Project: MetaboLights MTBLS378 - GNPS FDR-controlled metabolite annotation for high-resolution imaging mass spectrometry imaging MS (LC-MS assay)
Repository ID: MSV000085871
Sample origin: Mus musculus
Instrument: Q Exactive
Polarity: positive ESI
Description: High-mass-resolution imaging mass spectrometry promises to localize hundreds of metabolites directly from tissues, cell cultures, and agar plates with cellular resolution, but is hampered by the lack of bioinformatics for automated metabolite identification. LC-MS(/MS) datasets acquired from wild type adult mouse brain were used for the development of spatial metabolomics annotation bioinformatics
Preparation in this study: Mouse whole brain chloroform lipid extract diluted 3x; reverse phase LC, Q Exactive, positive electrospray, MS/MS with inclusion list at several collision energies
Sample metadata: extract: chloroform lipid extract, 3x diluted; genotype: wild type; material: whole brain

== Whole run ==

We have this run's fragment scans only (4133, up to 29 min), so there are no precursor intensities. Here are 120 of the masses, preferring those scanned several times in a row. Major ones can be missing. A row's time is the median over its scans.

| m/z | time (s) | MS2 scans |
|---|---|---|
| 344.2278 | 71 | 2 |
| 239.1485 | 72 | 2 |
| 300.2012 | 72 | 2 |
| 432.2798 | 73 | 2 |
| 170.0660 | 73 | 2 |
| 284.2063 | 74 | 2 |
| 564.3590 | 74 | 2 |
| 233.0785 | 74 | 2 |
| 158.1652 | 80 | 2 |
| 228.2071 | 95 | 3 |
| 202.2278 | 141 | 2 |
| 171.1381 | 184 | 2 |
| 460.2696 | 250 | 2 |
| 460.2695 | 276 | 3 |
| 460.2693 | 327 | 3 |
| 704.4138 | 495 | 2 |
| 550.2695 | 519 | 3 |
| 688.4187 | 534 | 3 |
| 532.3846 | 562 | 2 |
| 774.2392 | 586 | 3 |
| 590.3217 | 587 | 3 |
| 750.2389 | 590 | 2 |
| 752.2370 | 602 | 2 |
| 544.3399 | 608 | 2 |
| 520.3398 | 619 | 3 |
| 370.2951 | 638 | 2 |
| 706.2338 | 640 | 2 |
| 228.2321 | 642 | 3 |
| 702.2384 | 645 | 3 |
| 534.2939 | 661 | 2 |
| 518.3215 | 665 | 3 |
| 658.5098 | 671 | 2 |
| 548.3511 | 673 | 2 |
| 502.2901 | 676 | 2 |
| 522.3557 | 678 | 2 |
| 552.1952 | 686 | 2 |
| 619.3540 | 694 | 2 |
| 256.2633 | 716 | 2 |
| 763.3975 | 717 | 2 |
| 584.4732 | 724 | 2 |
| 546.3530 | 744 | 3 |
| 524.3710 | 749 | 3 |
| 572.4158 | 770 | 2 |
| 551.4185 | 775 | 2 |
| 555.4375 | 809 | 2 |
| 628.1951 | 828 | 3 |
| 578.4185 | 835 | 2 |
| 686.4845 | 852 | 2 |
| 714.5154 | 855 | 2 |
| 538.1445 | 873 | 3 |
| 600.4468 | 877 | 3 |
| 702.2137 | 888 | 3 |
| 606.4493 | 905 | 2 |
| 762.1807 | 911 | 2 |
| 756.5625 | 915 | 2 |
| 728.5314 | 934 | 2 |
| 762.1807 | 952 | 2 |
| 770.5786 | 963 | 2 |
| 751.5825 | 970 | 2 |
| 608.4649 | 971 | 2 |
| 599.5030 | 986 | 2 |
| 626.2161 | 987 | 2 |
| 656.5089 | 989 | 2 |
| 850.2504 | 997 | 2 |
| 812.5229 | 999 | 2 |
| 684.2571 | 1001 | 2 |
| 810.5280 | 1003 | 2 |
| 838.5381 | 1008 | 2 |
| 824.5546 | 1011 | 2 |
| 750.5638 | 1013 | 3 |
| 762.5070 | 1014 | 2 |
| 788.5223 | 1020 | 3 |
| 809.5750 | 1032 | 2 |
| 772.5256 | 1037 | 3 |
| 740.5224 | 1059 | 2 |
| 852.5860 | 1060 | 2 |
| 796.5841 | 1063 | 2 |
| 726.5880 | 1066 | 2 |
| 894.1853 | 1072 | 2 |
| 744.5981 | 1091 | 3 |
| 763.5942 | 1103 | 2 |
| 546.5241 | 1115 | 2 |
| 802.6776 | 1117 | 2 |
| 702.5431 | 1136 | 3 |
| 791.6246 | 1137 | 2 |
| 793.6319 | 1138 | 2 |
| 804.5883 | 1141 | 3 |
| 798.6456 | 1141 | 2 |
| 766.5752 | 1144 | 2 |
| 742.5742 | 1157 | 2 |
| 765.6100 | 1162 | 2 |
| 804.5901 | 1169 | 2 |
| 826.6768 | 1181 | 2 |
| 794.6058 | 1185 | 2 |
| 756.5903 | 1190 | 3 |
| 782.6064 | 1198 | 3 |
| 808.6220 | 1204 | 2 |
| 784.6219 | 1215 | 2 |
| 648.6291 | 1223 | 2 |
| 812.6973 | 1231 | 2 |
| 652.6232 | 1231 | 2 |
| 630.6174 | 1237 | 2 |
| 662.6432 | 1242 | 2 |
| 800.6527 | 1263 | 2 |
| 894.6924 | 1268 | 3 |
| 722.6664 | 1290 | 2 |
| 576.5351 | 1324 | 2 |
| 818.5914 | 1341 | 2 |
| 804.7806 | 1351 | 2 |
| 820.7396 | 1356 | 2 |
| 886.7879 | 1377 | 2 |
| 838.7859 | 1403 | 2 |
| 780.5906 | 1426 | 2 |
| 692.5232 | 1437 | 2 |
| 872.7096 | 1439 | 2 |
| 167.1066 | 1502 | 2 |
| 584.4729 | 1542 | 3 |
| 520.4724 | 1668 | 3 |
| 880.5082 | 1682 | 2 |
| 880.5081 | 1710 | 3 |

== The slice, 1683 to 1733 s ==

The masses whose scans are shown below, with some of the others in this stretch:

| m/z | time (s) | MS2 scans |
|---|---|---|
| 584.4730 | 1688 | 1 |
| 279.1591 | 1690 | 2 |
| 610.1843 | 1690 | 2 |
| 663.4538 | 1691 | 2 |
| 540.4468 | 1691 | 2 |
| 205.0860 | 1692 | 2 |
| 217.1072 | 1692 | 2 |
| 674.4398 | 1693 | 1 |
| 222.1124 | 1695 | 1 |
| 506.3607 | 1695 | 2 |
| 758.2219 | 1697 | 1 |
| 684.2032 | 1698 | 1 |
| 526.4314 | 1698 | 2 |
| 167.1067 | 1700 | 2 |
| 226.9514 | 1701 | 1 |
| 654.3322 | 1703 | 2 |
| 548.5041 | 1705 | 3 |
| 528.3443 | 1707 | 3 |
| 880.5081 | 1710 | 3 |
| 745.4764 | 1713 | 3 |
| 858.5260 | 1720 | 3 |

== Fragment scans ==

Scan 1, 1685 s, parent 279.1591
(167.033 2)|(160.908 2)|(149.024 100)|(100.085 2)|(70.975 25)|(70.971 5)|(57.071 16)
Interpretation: C16H23O4+; most likely C16H22O4 as [M+H]+. No structure assigned. Class: Benzene and substituted derivatives. This scan alone may not settle the call.
Assigned peaks: 57.071 C4H9+; 149.024 C8H5O3+

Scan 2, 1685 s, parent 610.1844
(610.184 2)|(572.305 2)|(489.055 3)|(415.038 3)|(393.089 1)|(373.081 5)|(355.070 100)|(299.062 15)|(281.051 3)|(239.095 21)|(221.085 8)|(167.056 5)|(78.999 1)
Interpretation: Reads as siloxane background ion.

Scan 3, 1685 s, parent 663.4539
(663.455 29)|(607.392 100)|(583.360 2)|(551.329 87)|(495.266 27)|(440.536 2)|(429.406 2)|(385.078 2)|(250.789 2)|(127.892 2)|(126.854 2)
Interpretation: Likely Tris(2,4-di-tert-butylphenyl)phosphate, CC(C)(C)c1ccc(OP(=O)(Oc2ccc(C(C)(C)C)cc2C(C)(C)C)Oc2ccc(C(C)(C)C)cc2C(C)(C)C)c(C(C)(C)C)c1 (C42H63O4P, [M+H]+). Class: Organic phosphoric acids and derivatives.
Possible structures for C42H63O4P [M+H]+ (probability): Tris(2,4-di-tert-butylphenyl)phosphate, CC(C)(C)c1ccc(OP(=O)(Oc2ccc(C(C)(C)C)cc2C(C)(C)C)Oc2ccc(C(C)(C)C)cc2C(C)(C)C)c(C(C)(C)C)c1 (77%); something else (23%)
Assigned peaks: 495.266 C30H40O4P+; 551.329 C34H48O4P+; 607.392 C38H56O4P+ loss of C4H8; 663.455 C42H64O4P+ precursor

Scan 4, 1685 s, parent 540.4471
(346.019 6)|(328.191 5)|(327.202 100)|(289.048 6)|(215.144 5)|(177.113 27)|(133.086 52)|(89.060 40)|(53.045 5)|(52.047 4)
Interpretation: Tentatively CCCCCCCCCCCCCCOCCOCCOCCOCCOCCOCCOCCO or a related isomer (C28H58O8, [M+NH4]+). Class: Organooxygen compounds.
Assigned peaks: 215.144 C15H19O+; 327.202 C14H31O8+

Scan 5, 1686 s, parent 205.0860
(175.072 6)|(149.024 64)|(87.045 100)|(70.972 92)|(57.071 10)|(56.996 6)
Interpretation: Likely Monobutyl phthalate, CCCCOC(=O)c1ccccc1C(=O)O (C12H14O4, [M+H-H2O]+).
Possible structures for C12H14O4 [M+H-H2O]+ (probability): Monobutyl phthalate, CCCCOC(=O)c1ccccc1C(=O)O (76%); something else (24%)
Assigned peaks: 57.071 C4H9+ (piece *CCCC); 87.045 C4H7O2+; 149.024 C8H5O3+ (piece *C(=O)c1ccccc1C(=O)O)

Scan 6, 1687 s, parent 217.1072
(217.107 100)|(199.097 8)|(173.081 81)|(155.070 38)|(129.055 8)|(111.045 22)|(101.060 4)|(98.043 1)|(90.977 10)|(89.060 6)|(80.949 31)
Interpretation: C10H17O5+; most likely C10H16O5 as [M+H]+. No structure assigned.
Possible structures (probability): Lactone G (AA-DEG), O=C1CCCCC(=O)OCCOCCO1 as [M+H]+ (29%); bis(2-hydroxyethyl) hexanedioate, O=C(CCCCC(=O)OCCO)OCCO as [M+H-H2O]+ (5%); something else (66%)
Assigned peaks: 89.060 C4H9O2+; 101.060 C5H9O2+; 111.045 C6H7O2+; 129.055 C6H9O3+ loss of C4H8O2; 155.070 C8H11O3+ loss of C2H6O2; 173.081 C8H13O4+ loss of C2H4O; 199.097 C10H15O4+ loss of H2O; 217.107 C10H17O5+ precursor

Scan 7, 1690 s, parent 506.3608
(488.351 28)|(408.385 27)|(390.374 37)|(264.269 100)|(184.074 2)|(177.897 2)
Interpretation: Probably CerP 26:1;O2, C26H52NO6P, as [M+H]+.
Assigned peaks: 264.269 C18H34N+; 408.385 C26H50NO2+ loss of H3PO4; 488.351 C26H51NO5P+ loss of H2O

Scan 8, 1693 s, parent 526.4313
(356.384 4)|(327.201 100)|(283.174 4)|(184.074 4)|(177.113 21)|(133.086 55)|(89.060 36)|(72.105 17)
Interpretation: C27H60NO8+; most likely C27H56O8 as [M+NH4]+. No structure assigned. Class: Organooxygen compounds.
Assigned peaks: 327.201 C14H31O8+

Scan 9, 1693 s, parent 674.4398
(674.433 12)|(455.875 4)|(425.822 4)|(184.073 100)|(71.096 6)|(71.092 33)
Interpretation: Tentative composition C35H65NO9P+. Class: Glycerophospholipids.

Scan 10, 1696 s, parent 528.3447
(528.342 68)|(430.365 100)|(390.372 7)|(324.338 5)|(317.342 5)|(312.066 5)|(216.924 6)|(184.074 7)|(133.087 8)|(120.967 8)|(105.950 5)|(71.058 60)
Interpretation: Probably CerP 26:1;O2, C26H52NO6P, as [M+Na]+. This scan alone may not settle the call.
Assigned peaks: 390.372 C24H49NNaO+; 430.365 C26H49NNaO2+ loss of H3PO4; 528.342 C26H52NNaO6P+ precursor

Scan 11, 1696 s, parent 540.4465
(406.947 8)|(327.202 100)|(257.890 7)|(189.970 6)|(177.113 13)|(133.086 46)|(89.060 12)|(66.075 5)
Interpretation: Tentatively CCCCCCCCCCCCCCOCCOCCOCCOCCOCCOCCOCCO or a related isomer (C28H58O8, [M+NH4]+). Class: Organooxygen compounds.
Assigned peaks: 327.202 C14H31O8+

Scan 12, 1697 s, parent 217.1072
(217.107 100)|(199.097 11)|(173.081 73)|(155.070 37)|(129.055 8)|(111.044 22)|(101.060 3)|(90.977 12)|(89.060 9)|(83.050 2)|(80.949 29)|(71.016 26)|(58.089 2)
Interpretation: C10H17O5+; most likely C10H16O5 as [M+H]+. No structure assigned.
Possible structures (probability): Lactone G (AA-DEG), O=C1CCCCC(=O)OCCOCCO1 as [M+H]+ (29%); bis(2-hydroxyethyl) hexanedioate, O=C(CCCCC(=O)OCCO)OCCO as [M+H-H2O]+ (5%); something else (66%)
Assigned peaks: 89.060 C4H9O2+; 111.044 C6H7O2+; 129.055 C6H9O3+ loss of C4H8O2; 155.070 C8H11O3+ loss of C2H6O2; 173.081 C8H13O4+ loss of C2H4O; 199.097 C10H15O4+ loss of H2O; 217.107 C10H17O5+ precursor

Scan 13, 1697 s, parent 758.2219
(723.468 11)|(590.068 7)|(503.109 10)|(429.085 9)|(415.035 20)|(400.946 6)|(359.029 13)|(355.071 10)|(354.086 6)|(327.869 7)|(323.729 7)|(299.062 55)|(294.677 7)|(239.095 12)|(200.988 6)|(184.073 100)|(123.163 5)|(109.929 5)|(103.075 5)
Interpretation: Reads as siloxane background ion. This scan alone may not settle the call.

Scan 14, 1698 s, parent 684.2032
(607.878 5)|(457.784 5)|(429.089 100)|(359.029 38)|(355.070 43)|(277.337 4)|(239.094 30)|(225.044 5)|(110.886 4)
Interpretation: Reads as siloxane background ion.

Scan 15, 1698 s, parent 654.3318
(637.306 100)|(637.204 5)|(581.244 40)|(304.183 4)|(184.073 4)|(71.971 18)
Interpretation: C33H54NO8P2+; most likely C33H50O8P2 as [M+NH4]+. No structure assigned. This scan alone may not settle the call.
Possible structures for C33H50O8P2 [M+NH4]+ (probability): CC(C)(C)c1ccc(OP2(=O)OCC3(CO2)COP(=O)(Oc2ccc(C(C)(C)C)cc2C(C)(C)C)OC3)c(C(C)(C)C)c1 (32%); CC(C)(C)c1cccc(C(C)(C)C)c1OP1(=O)OCC2(CO1)COP(=O)(Oc1c(C(C)(C)C)cccc1C(C)(C)C)OC2 (in silico) (4%); something else (64%)
Assigned peaks: 581.244 C29H43O8P2+ loss of C4H11N; 637.306 C33H51O8P2+ loss of NH3

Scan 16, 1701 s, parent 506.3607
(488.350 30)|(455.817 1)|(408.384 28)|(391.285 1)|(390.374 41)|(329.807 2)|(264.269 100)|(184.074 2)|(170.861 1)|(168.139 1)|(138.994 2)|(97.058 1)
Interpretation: Probably CerP 26:1;O2, C26H52NO6P, as [M+H]+.
Assigned peaks: 264.269 C18H34N+; 408.384 C26H50NO2+ loss of H3PO4; 488.350 C26H51NO5P+ loss of H2O

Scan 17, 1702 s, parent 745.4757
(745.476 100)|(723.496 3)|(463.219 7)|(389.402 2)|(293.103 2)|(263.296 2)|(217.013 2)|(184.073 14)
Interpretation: Ranked ion formulas (unconfirmed): C38H70N2O10P+, score 0.27. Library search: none.

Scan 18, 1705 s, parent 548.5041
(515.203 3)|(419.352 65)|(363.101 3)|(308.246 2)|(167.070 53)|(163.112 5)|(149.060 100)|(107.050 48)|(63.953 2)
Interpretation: [M+NH4]+ of C35H62O3; probably Irganox 1076, CCCCCCCCCCCCCCCCCCOC(=O)CCc1cc(C(C)(C)C)c(O)c(C(C)(C)C)c1 or a near isomer. Class: Fatty Acyls.
Assigned peaks: 107.050 C7H7O+; 149.060 C9H9O2+; 163.112 C11H15O+; 167.070 C9H11O3+; 419.352 C27H47O3+

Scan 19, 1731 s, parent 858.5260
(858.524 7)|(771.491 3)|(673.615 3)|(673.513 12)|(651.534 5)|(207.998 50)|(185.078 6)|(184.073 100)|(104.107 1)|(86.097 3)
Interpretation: The ion is C46H78NNaO10P+. Class: Glycerophospholipids.
Assigned peaks: 207.998 C3H8NNaO6P+; 858.524 C46H78NNaO10P+ precursor

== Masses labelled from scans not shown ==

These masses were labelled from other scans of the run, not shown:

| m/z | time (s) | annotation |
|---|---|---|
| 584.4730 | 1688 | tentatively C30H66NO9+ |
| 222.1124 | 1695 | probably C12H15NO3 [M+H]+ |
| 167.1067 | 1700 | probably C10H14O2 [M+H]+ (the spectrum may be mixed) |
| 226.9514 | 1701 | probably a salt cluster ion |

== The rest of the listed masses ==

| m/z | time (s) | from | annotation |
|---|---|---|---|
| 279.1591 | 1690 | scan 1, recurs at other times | probably C16H22O4 [M+H]+ (perhaps background, or a peak's tail) |
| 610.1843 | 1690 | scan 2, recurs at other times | probably a siloxane background ion (perhaps background, or a peak's tail) |
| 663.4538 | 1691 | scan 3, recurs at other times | likely Tris(2,4-di-tert-butylphenyl)phosphate, C42H63O4P [M+H]+, usually a lab contaminant (perhaps background, or a peak's tail) |
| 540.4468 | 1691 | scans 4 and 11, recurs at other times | tentatively CCCCCCCCCCCCCCOCCOCCOCCOCCOCCOCCOCCO or an isomer, C28H58O8 [M+NH4]+, usually a lab contaminant (perhaps background, or a peak's tail) |
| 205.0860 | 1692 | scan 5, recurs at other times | likely Monobutyl phthalate, C12H14O4 [M+H-H2O]+, usually a lab contaminant (perhaps background, or a peak's tail) |
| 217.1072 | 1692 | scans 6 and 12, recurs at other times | probably C10H16O5 [M+H]+ (perhaps background, or a peak's tail) |
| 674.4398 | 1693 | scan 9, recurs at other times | tentatively C35H65NO9P+ (perhaps background, or a peak's tail) |
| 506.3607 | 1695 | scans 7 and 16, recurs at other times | likely CerP 26:1;O2, C26H52NO6P [M+H]+, often an added standard (perhaps background, or a peak's tail) |
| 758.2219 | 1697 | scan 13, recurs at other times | probably a siloxane background ion (perhaps background, or a peak's tail) |
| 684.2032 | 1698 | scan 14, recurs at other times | probably a siloxane background ion (perhaps background, or a peak's tail) |
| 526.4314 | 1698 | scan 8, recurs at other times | probably C27H56O8 [M+NH4]+ (perhaps background, or a peak's tail) |
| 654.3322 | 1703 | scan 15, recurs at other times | probably C33H50O8P2 [M+NH4]+ (perhaps background, or a peak's tail) |
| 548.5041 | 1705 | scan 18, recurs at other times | likely Irganox 1076 or an isomer, C35H62O3 [M+NH4]+, usually a lab contaminant (perhaps background, or a peak's tail) |
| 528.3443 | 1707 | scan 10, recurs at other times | likely CerP 26:1;O2, C26H52NO6P [M+Na]+ (perhaps background, or a peak's tail) |
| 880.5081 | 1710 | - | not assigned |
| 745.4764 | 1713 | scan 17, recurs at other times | not assigned (perhaps background, or a peak's tail) |
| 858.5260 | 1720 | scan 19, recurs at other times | C46H78NNaO10P+ (perhaps background, or a peak's tail) |